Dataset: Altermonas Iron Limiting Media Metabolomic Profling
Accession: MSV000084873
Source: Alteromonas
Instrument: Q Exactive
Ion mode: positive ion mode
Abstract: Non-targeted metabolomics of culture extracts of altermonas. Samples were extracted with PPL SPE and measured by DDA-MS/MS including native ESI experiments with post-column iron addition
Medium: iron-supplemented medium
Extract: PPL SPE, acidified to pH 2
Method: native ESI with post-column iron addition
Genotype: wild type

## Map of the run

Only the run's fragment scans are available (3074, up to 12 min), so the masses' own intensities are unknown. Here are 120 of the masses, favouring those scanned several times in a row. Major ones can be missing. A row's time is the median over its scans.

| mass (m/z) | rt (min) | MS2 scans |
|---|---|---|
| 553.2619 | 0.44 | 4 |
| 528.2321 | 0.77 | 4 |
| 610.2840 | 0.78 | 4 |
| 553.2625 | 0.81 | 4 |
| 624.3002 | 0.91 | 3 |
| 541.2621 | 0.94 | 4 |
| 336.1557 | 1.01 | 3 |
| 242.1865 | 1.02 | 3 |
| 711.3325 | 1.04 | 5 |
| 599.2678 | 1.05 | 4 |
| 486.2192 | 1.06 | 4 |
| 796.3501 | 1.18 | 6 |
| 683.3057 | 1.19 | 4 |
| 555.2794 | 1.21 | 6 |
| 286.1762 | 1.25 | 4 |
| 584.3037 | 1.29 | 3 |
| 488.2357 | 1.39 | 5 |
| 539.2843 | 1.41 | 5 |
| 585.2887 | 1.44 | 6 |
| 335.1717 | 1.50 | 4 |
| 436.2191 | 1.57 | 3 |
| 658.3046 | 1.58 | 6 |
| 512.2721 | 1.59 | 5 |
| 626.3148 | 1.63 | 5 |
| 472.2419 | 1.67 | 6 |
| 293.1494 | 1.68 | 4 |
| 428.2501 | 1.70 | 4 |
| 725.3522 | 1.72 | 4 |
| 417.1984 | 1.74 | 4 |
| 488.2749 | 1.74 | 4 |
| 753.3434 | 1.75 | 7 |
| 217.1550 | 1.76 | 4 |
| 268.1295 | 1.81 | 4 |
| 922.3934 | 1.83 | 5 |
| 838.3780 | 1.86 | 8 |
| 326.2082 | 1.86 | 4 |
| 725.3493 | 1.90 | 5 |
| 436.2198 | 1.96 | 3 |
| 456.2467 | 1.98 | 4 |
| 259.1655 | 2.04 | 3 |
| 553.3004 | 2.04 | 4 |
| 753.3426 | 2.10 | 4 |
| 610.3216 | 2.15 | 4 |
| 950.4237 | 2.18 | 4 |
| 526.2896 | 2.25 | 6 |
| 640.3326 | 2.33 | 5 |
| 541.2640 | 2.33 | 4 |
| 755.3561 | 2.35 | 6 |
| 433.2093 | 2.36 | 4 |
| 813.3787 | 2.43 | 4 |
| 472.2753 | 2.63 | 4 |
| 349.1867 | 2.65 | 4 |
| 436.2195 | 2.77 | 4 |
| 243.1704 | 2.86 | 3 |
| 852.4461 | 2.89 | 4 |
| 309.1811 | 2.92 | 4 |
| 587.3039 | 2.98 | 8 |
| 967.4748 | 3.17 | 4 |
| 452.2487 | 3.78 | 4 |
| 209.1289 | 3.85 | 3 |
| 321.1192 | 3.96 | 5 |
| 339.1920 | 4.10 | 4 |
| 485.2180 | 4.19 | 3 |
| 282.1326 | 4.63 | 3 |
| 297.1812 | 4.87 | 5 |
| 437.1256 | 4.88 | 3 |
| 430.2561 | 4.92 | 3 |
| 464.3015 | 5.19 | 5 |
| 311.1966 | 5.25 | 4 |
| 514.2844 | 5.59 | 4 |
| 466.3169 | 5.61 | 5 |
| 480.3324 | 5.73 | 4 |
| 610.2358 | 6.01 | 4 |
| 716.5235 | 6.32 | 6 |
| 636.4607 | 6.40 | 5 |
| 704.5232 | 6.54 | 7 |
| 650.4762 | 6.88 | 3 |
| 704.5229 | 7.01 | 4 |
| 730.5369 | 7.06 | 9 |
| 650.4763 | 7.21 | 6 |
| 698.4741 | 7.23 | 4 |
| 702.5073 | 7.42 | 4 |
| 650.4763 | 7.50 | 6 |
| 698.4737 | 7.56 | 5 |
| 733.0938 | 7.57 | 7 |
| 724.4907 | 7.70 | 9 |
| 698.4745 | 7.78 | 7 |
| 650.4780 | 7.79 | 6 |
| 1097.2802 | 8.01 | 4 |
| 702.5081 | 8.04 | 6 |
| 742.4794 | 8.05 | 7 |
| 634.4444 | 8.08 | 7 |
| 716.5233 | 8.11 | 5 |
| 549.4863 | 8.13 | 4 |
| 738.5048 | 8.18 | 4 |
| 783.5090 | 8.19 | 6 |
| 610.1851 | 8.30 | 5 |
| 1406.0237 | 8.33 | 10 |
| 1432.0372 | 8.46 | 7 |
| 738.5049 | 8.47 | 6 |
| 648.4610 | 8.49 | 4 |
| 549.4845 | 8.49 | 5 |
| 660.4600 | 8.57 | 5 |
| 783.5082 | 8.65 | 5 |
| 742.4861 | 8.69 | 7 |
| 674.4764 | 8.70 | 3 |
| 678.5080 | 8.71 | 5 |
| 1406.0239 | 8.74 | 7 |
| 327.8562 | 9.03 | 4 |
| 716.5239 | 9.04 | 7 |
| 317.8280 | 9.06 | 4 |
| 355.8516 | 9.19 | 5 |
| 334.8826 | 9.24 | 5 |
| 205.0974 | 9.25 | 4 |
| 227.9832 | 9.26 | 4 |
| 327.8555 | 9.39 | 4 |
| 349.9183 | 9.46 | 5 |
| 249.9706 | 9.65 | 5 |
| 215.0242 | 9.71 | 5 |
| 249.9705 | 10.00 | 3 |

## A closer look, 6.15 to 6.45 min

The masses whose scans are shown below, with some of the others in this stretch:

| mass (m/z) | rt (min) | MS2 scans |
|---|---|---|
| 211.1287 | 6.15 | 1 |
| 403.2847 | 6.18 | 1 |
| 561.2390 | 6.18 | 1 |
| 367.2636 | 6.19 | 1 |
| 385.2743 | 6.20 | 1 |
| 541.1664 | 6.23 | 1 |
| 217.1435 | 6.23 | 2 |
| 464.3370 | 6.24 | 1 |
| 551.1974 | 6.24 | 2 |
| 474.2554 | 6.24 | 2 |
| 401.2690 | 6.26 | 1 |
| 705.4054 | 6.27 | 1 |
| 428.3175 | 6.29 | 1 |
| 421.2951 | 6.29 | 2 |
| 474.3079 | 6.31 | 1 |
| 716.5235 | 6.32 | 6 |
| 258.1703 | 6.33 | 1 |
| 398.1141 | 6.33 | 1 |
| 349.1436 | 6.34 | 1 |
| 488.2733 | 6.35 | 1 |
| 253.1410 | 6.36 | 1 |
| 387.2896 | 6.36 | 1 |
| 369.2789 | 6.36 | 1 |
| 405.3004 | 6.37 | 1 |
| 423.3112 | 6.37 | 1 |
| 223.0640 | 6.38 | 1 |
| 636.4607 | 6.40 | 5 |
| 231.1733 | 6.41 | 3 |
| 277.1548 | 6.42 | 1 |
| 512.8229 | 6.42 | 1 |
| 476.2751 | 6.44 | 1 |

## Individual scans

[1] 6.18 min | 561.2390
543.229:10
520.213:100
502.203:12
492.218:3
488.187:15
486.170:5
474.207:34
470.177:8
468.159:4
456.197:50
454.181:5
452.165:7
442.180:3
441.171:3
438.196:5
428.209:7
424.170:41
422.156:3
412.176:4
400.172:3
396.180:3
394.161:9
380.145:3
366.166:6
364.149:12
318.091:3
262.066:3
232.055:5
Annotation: Precursor ion composition C32H34FN2O6+; no structure assigned.
Fragment ions:
- m/z 543.229 C32H32FN2O5+
- m/z 520.213 C30H31FNO6+
- m/z 502.203 C30H29FNO5+
- m/z 488.187 C29H27FNO5+
- m/z 486.170 C29H25FNO5+
- m/z 470.177 C29H25FNO4+
- m/z 456.197 C29H27FNO3+
- m/z 454.181 C29H25FNO3+
- m/z 452.165 C29H23FNO3+
- m/z 428.209 C24H30NO6+
- m/z 412.176 C23H26NO6+
- m/z 366.166 C26H21FN+
- m/z 364.149 C26H19FN+

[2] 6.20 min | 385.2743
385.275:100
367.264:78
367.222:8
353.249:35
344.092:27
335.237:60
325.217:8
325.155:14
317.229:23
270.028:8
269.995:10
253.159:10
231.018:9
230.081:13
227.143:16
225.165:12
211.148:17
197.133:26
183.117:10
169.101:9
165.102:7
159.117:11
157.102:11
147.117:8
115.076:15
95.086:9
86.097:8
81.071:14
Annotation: Precursor ion composition C25H37O3+; no structure assigned.
Fragment ions:
- m/z 385.275 C25H37O3+ precursor
- m/z 367.264 C25H35O2+
- m/z 353.249 C24H33O2+
- m/z 335.237 C24H31O+
- m/z 325.217 C22H29O2+
- m/z 253.159 C18H21O+
- m/z 227.143 C16H19O+
- m/z 211.148 C16H19+
- m/z 197.133 C15H17+
- m/z 183.117 C14H15+
- m/z 169.101 C13H13+
- m/z 159.117 C12H15+
- m/z 157.102 C12H13+
- m/z 147.117 C11H15+
- m/z 115.076 C6H11O2+
- m/z 95.086 C7H11+
- m/z 81.071 C6H9+

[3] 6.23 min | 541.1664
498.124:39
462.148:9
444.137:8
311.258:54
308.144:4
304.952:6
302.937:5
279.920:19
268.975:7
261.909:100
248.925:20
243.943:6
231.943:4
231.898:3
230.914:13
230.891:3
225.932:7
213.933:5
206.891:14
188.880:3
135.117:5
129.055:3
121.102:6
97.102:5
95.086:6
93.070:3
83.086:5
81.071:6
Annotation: Low-mass fragments fit 121.102 C9H13+, 95.086 C7H11+, 81.071 C6H9+.

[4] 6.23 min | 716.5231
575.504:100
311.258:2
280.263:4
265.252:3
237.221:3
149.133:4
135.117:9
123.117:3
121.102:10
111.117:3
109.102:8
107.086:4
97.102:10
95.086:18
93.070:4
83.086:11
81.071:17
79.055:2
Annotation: Fragments are those of a phosphatidylethanolamine. Mass fits PE 34:2, C39H74NO8P, as [M+H]+.
Fragment ions:
- m/z 575.504 C37H67O4+
- m/z 280.263 C18H34NO+
- m/z 135.117 C10H15+
- m/z 121.102 C9H13+
- m/z 109.102 C8H13+
- m/z 97.102 C7H13+
- m/z 95.086 C7H11+
- m/z 93.070 C7H9+
- m/z 83.086 C6H11+
- m/z 81.071 C6H9+

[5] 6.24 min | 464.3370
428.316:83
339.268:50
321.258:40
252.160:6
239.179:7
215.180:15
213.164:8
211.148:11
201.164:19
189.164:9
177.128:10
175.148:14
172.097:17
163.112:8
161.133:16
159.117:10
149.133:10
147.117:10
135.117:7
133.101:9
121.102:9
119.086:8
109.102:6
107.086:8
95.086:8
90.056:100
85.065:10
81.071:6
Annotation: [M+H]+ of C27H45NO5; probably Ala-DCA, CC(NC(=O)CCC(C)C1CCC2C3CCC4CC(O)CCC4(C)C3CC(O)C12C)C(=O)O or a near isomer. Estimated probability 0.89. Likely class: Steroids and steroid derivatives.
Fragment ions:
- m/z 428.316 C27H42NO3+
- m/z 339.268 C24H35O+
- m/z 321.258 C24H33+
- m/z 252.160 C14H22NO3+
- m/z 239.179 C18H23+
- m/z 215.180 C16H23+
- m/z 213.164 C16H21+
- m/z 211.148 C16H19+
- m/z 201.164 C15H21+
- m/z 189.164 C14H21+
- m/z 177.128 C12H17O+
- m/z 175.148 C13H19+
- m/z 172.097 C8H14NO3+
- m/z 163.112 C11H15O+
- m/z 161.133 C12H17+
- m/z 159.117 C12H15+
- m/z 149.133 C11H17+
- m/z 147.117 C11H15+
- m/z 135.117 C10H15+
- m/z 133.101 C10H13+
- m/z 121.102 C9H13+
- m/z 119.086 C9H11+
- m/z 109.102 C8H13+
- m/z 107.086 C8H11+
- m/z 95.086 C7H11+
- m/z 90.056 C3H8NO2+
- m/z 85.065 C5H9O+
- m/z 81.071 C6H9+

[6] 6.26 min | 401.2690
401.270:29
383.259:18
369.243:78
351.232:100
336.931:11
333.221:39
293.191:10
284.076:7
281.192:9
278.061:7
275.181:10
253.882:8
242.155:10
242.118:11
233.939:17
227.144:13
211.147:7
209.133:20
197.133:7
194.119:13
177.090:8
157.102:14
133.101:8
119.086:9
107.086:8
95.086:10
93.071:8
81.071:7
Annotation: Likely formula C25H36O4 ([M+H]+, ion C25H37O4+). Estimated probability 0.71. Likely class: Steroids and steroid derivatives.
Fragment ions:
- m/z 401.270 C25H37O4+ precursor
- m/z 383.259 C25H35O3+
- m/z 369.243 C24H33O3+
- m/z 351.232 C24H31O2+
- m/z 333.221 C24H29O+
- m/z 281.192 C20H25O+
- m/z 227.144 C16H19O+
- m/z 209.133 C16H17+
- m/z 197.133 C15H17+
- m/z 157.102 C12H13+
- m/z 133.101 C10H13+
- m/z 119.086 C9H11+
- m/z 107.086 C8H11+
- m/z 95.086 C7H11+
- m/z 93.071 C7H9+
- m/z 81.071 C6H9+

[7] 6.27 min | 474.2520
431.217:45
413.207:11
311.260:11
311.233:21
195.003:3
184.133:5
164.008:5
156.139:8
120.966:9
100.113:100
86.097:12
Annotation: Low-mass fragments fit 156.139 C9H18NO+, 100.113 C6H14N+, 86.097 C5H12N+.

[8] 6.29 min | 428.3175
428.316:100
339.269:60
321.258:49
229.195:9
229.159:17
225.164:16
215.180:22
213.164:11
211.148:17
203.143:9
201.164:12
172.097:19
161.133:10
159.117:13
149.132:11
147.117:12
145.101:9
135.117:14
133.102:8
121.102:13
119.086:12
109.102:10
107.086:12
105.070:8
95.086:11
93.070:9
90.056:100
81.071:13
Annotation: Comes out with scan 5, and together they fit one molecule, C27H45NO5, as [M+H]+ there and [M+H-2H2O]+ here. So this ion is probably C27H42NO3+.
Fragment ions:
- m/z 428.316 C27H42NO3+ precursor
- m/z 339.269 C24H35O+
- m/z 321.258 C24H33+
- m/z 229.195 C17H25+
- m/z 229.159 C16H21O+
- m/z 225.164 C17H21+
- m/z 215.180 C16H23+
- m/z 213.164 C16H21+
- m/z 211.148 C16H19+
- m/z 203.143 C14H19O+
- m/z 201.164 C15H21+
- m/z 172.097 C8H14NO3+
- m/z 161.133 C12H17+
- m/z 159.117 C12H15+
- m/z 149.132 C11H17+
- m/z 147.117 C11H15+
- m/z 145.101 C11H13+
- m/z 135.117 C10H15+
- m/z 133.102 C10H13+
- m/z 121.102 C9H13+
- m/z 119.086 C9H11+
- m/z 109.102 C8H13+
- m/z 107.086 C8H11+
- m/z 105.070 C8H9+
- m/z 95.086 C7H11+
- m/z 93.070 C7H9+
- m/z 90.056 C3H8NO2+
- m/z 81.071 C6H9+

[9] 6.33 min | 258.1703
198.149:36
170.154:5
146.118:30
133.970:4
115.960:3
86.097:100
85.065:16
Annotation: Likely formula C13H23NO4 ([M+H]+, ion C13H24NO4+). Estimated probability 0.95. Likely class: Carboxylic acids and derivatives.
Fragment ions:
- m/z 198.149 C11H20NO2+
- m/z 170.154 C10H20NO+
- m/z 146.118 C7H16NO2+
- m/z 86.097 C5H12N+
- m/z 85.065 C5H9O+

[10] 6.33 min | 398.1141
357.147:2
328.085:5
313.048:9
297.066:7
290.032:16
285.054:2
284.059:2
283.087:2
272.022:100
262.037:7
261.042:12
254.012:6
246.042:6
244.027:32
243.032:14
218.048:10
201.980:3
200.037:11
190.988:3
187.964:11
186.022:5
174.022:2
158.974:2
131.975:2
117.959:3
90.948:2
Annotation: Not annotated.

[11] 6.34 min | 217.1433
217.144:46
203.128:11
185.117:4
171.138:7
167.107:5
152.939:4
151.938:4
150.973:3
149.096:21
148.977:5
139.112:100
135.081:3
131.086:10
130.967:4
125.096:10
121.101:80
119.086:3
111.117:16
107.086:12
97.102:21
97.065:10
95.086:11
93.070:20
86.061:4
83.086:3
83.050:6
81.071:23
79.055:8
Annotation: C11H20O4, [M+H]+: 10-Methoxy-10-oxodecanoic acid or an isomer (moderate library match). COC(=O)CCCCCCCCC(=O)O. (Hydroxy acids and derivatives).
Fragment ions:
- m/z 217.144 C11H21O4+ precursor
- m/z 203.128 C10H19O4+
- m/z 185.117 C10H17O3+
- m/z 171.138 C10H19O2+
- m/z 167.107 C10H15O2+
- m/z 149.096 C10H13O+
- m/z 139.112 C9H15O+
- m/z 131.086 C10H11+
- m/z 121.101 C9H13+
- m/z 119.086 C9H11+
- m/z 111.117 C8H15+
- m/z 107.086 C8H11+
- m/z 97.102 C7H13+
- m/z 97.065 C6H9O+
- m/z 95.086 C7H11+
- m/z 93.070 C7H9+
- m/z 83.086 C6H11+
- m/z 83.050 C5H7O+
- m/z 81.071 C6H9+
- m/z 79.055 C6H7+

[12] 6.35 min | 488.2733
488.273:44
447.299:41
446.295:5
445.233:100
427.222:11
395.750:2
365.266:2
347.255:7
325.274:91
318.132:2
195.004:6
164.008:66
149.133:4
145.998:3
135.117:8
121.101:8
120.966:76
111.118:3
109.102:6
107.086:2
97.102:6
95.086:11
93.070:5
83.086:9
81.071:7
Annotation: Likely formula C22H44NO7P ([M+Na]+, ion C22H44NNaO7P+). Estimated probability 0.97. Likely class: Glycerophospholipids.
Fragment ions:
- m/z 488.273 C22H44NNaO7P+ precursor
- m/z 445.233 C20H39NaO7P+
- m/z 427.222 C20H37NaO6P+
- m/z 347.255 C20H36NaO3+
- m/z 325.274 C20H37O3+
- m/z 195.004 C3H9NaO6P+
- m/z 164.008 C2H8NNaO4P+
- m/z 135.117 C10H15+
- m/z 121.101 C9H13+
- m/z 109.102 C8H13+
- m/z 97.102 C7H13+
- m/z 95.086 C7H11+
- m/z 93.070 C7H9+
- m/z 83.086 C6H11+
- m/z 81.071 C6H9+

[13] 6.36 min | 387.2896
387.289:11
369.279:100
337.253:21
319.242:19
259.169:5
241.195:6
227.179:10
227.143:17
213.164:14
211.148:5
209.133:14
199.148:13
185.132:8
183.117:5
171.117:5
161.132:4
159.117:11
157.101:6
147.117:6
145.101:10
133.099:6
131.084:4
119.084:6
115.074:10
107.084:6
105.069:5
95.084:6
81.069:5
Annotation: Ion formula C25H39O3+; adduct and structure open. Estimated probability 1.00. Likely class: Steroids and steroid derivatives.
Fragment ions:
- m/z 387.289 C25H39O3+ precursor
- m/z 369.279 C25H37O2+
- m/z 337.253 C24H33O+
- m/z 319.242 C24H31+
- m/z 259.169 C17H23O2+
- m/z 241.195 C18H25+
- m/z 227.179 C17H23+
- m/z 227.143 C16H19O+
- m/z 213.164 C16H21+
- m/z 211.148 C16H19+
- m/z 209.133 C16H17+
- m/z 199.148 C15H19+
- m/z 185.132 C14H17+
- m/z 183.117 C14H15+
- m/z 171.117 C13H15+
- m/z 161.132 C12H17+
- m/z 159.117 C12H15+
- m/z 157.101 C12H13+
- m/z 147.117 C11H15+
- m/z 145.101 C11H13+

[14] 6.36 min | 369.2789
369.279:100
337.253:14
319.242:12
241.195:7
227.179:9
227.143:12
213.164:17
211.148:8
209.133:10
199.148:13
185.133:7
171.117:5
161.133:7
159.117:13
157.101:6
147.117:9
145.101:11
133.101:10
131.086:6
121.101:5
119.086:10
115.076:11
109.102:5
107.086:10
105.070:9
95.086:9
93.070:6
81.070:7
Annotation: Ion formula C25H37O2+; adduct and structure open. Estimated probability 1.00. Likely class: Steroids and steroid derivatives.
Fragment ions:
- m/z 369.279 C25H37O2+ precursor
- m/z 337.253 C24H33O+
- m/z 319.242 C24H31+
- m/z 241.195 C18H25+
- m/z 227.179 C17H23+
- m/z 227.143 C16H19O+
- m/z 213.164 C16H21+
- m/z 211.148 C16H19+
- m/z 209.133 C16H17+
- m/z 199.148 C15H19+
- m/z 185.133 C14H17+
- m/z 171.117 C13H15+
- m/z 161.133 C12H17+
- m/z 159.117 C12H15+
- m/z 157.101 C12H13+
- m/z 147.117 C11H15+
- m/z 145.101 C11H13+
- m/z 133.101 C10H13+
- m/z 131.086 C10H11+
- m/z 121.101 C9H13+
- m/z 119.086 C9H11+
- m/z 115.076 C6H11O2+
- m/z 109.102 C8H13+
- m/z 107.086 C8H11+
- m/z 105.070 C8H9+
- m/z 95.086 C7H11+
- m/z 93.070 C7H9+
- m/z 81.070 C6H9+

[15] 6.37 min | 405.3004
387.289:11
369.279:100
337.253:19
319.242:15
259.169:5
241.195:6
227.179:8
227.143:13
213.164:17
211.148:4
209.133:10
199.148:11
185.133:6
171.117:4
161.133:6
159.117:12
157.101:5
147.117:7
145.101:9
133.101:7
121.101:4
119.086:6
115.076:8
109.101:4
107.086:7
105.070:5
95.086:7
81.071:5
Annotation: Ion formula C25H41O4+; adduct and structure open. Estimated probability 1.00. Likely class: Steroids and steroid derivatives.
Fragment ions:
- m/z 387.289 C25H39O3+
- m/z 369.279 C25H37O2+
- m/z 337.253 C24H33O+
- m/z 319.242 C24H31+
- m/z 259.169 C17H23O2+
- m/z 241.195 C18H25+
- m/z 227.179 C17H23+
- m/z 213.164 C16H21+
- m/z 211.148 C16H19+
- m/z 209.133 C16H17+
- m/z 199.148 C15H19+
- m/z 185.133 C14H17+
- m/z 171.117 C13H15+
- m/z 161.133 C12H17+
- m/z 159.117 C12H15+
- m/z 157.101 C12H13+
- m/z 147.117 C11H15+
- m/z 145.101 C11H13+
- m/z 133.101 C10H13+
- m/z 121.101 C9H13+
- m/z 119.086 C9H11+
- m/z 115.076 C6H11O2+
- m/z 109.101 C8H13+
- m/z 107.086 C8H11+
- m/z 105.070 C8H9+
- m/z 95.086 C7H11+
- m/z 81.071 C6H9+

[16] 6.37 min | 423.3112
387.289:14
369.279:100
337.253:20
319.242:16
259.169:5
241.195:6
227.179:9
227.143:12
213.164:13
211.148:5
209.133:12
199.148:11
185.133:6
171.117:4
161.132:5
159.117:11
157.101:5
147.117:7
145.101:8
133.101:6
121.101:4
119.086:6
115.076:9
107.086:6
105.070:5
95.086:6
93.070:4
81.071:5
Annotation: C25H42O5, seen as [M+H]+. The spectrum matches Cholic Acid, Methyl Ester, COC(=O)CCC(C)C1CCC2C3C(O)CC4CC(O)CCC4(C)C3CC(O)C12C (MSI level 2). Compound class: Lipids and lipid-like molecules / Steroids and steroid derivatives.
Fragment ions:
- m/z 387.289 C25H39O3+
- m/z 369.279 C25H37O2+
- m/z 337.253 C24H33O+
- m/z 319.242 C24H31+
- m/z 227.179 C17H23+
- m/z 227.143 C16H19O+
- m/z 213.164 C16H21+
- m/z 211.148 C16H19+
- m/z 209.133 C16H17+
- m/z 199.148 C15H19+
- m/z 185.133 C14H17+
- m/z 171.117 C13H15+
- m/z 161.132 C12H17+
- m/z 159.117 C12H15+
- m/z 157.101 C12H13+
- m/z 147.117 C11H15+
- m/z 145.101 C11H13+
- m/z 133.101 C10H13+
- m/z 121.101 C9H13+
- m/z 119.086 C9H11+
- m/z 115.076 C6H11O2+ from *C(C)CCC(=O)OC
- m/z 107.086 C8H11+
- m/z 105.070 C8H9+
- m/z 95.086 C7H11+
- m/z 93.070 C7H9+

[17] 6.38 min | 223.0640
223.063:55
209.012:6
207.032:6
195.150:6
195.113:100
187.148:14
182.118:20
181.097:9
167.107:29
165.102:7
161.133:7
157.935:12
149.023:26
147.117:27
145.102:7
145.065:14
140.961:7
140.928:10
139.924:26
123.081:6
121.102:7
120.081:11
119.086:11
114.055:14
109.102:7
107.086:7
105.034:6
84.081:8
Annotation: Low-mass fragments fit 120.081 C8H10N+, 119.086 C9H11+, 107.086 C8H11+, 84.081 C5H10N+.

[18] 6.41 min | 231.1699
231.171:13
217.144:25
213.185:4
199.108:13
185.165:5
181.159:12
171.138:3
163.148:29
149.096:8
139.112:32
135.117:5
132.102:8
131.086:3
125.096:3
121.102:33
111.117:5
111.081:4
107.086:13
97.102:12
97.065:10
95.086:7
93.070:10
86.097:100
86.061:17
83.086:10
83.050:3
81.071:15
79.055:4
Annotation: Likely formula C11H22N2O3 ([M+H]+, ion C11H23N2O3+). Estimated probability 0.89. Likely class: Carboxylic acids and derivatives. This scan alone may not settle the call.
Fragment ions:
- m/z 231.171 C11H23N2O3+ precursor
- m/z 185.165 C10H21N2O+
- m/z 149.096 C10H13O+
- m/z 139.112 C9H15O+
- m/z 135.117 C10H15+
- m/z 132.102 C6H14NO2+
- m/z 121.102 C9H13+
- m/z 111.117 C8H15+
- m/z 107.086 C8H11+
- m/z 97.102 C7H13+
- m/z 97.065 C6H9O+
- m/z 95.086 C7H11+
- m/z 93.070 C7H9+
- m/z 86.097 C5H12N+
- m/z 86.061 C4H8NO+
- m/z 83.086 C6H11+
- m/z 81.071 C6H9+
- m/z 79.055 C6H7+

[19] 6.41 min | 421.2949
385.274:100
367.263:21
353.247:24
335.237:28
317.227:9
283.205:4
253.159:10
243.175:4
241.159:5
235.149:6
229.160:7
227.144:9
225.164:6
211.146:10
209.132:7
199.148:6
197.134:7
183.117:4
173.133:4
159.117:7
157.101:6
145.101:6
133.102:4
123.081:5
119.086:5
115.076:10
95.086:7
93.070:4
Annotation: Tentatively COC(=O)CCC(C)C1CCC2C3C(=O)CC4CC(O)CCC4(C)C3CC(O)C12C or a related isomer (C25H40O5, [M+H]+). Estimated probability 0.51. Likely class: Steroids and steroid derivatives.
Fragment ions:
- m/z 385.274 C25H37O3+
- m/z 367.263 C25H35O2+
- m/z 353.247 C24H33O2+
- m/z 335.237 C24H31O+
- m/z 317.227 C24H29+
- m/z 243.175 C17H23O+
- m/z 227.144 C16H19O+
- m/z 225.164 C17H21+
- m/z 209.132 C16H17+
- m/z 199.148 C15H19+
- m/z 197.134 C15H17+
- m/z 183.117 C14H15+
- m/z 173.133 C13H17+
- m/z 159.117 C12H15+
- m/z 157.101 C12H13+
- m/z 145.101 C11H13+
- m/z 133.102 C10H13+
- m/z 123.081 C8H11O+
- m/z 119.086 C9H11+
- m/z 115.076 C6H11O2+
- m/z 95.086 C7H11+
- m/z 93.070 C7H9+
Structure candidates, most likely first:
- COC(=O)CCC(C)C1CCC2C3C(=O)CC4CC(O)CCC4(C)C3CC(O)C12C as [M+H]+: 0.40
- COC(=O)CCC(C)C1CC(O)C2C3C(O)CC4CC(O)CCC4(C)C3CC(O)C12C as [M+H-H2O]+: 0.07
- none of these: 0.53

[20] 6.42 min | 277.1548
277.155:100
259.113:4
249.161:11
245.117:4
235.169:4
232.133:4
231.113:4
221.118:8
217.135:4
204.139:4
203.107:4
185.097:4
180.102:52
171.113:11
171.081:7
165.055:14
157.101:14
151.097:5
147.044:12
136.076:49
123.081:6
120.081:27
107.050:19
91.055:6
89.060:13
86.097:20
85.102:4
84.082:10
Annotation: Ion formula C15H21N2O3+; adduct and structure open. Estimated probability 0.98. Likely class: Carboxylic acids and derivatives.
Fragment ions:
- m/z 277.155 C15H21N2O3+ precursor
- m/z 249.161 C14H21N2O2+
- m/z 232.133 C14H18NO2+
- m/z 231.113 C13H15N2O2+
- m/z 221.118 C13H17O3+
- m/z 204.139 C13H18NO+
- m/z 203.107 C13H15O2+
- m/z 185.097 C13H13O+
- m/z 180.102 C10H14NO2+
- m/z 171.113 C8H15N2O2+
- m/z 171.081 C12H11O+
- m/z 165.055 C9H9O3+
- m/z 157.101 C12H13+
- m/z 147.044 C9H7O2+
- m/z 136.076 C8H10NO+
- m/z 123.081 C8H11O+
- m/z 120.081 C8H10N+
- m/z 107.050 C7H7O+
- m/z 91.055 C7H7+
- m/z 86.097 C5H12N+
- m/z 85.102 C6H13+
- m/z 84.082 C5H10N+
Structure candidates, most likely first:
- Cyclo(Tyr-Leu), CC(C)CC1NC(=O)C(Cc2ccc(O)cc2)NC1=O as [M+H]+: 0.22
- CCC(C)C1NC(=O)C(Cc2ccc(O)cc2)NC1=O as [M+H]+: 0.12
- H-Leu-Tyr-OH, CC(C)CC(N)C(=O)NC(Cc1ccc(O)cc1)C(=O)O as [M+H-H2O]+: 0.04
- none of these: 0.62

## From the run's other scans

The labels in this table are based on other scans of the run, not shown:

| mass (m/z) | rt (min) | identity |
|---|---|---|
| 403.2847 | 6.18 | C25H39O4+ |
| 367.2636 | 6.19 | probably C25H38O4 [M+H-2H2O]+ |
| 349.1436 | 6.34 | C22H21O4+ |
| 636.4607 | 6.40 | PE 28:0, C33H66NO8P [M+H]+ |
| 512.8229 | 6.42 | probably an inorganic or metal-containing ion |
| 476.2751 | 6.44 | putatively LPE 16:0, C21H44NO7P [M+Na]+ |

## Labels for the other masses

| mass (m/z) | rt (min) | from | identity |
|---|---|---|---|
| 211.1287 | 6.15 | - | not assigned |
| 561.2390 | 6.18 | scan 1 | C32H34FN2O6+ |
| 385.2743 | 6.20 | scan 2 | C25H37O3+ |
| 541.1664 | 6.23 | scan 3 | not assigned |
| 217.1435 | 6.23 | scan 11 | tentatively 10-Methoxy-10-oxodecanoic acid or an isomer, C11H20O4 [M+H]+, usually a lab contaminant |
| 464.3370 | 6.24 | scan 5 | likely Ala-DCA or an isomer, C27H45NO5 [M+H]+ |
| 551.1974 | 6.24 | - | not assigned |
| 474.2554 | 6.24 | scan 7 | not assigned |
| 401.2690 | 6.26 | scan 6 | probably C25H36O4 [M+H]+ |
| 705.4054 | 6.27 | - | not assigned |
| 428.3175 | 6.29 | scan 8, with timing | probably [M+H-2H2O]+ of the molecule that gives 464.3370 (likely Ala-DCA or an isomer) |
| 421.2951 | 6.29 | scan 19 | tentatively COC(=O)CCC(C)C1CCC2C3C(=O)CC4CC(O)CCC4(C)C3CC(O)C12C or an isomer, C25H40O5 [M+H]+ |
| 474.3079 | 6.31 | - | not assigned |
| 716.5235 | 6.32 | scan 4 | PE 34:2, C39H74NO8P [M+H]+ |
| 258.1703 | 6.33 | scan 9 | probably C13H23NO4 [M+H]+ |
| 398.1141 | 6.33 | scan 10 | not assigned |
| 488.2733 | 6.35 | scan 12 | probably C22H44NO7P [M+Na]+ |
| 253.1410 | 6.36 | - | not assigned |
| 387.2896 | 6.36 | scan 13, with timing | probably [M+H-2H2O]+ of the molecule that gives 423.3112 (putatively Cholic Acid, Methyl Ester) |
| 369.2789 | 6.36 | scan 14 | C25H37O2+ |
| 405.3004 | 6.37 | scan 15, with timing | probably [M+H-H2O]+ of the molecule that gives 423.3112 (putatively Cholic Acid, Methyl Ester) |
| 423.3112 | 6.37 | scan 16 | putatively Cholic Acid, Methyl Ester, C25H42O5 [M+H]+ |
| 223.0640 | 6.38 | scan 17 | not assigned |
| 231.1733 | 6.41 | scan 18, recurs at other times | probably C11H22N2O3 [M+H]+ (perhaps background, or a peak's tail) |
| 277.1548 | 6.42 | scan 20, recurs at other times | C15H21N2O3+ (perhaps background, or a peak's tail) |

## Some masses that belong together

- At 6.24 min, 2 masses probably come from one molecule, likely Ala-DCA or an isomer (C27H45NO5): 464.3370 [M+H]+ and 428.3175 [M+H-2H2O]+.
- At 6.37 min, 3 masses probably come from one molecule, putatively Cholic Acid, Methyl Ester (C25H42O5): 423.3112 [M+H]+, 405.3004 [M+H-H2O]+ and 387.2896 [M+H-2H2O]+.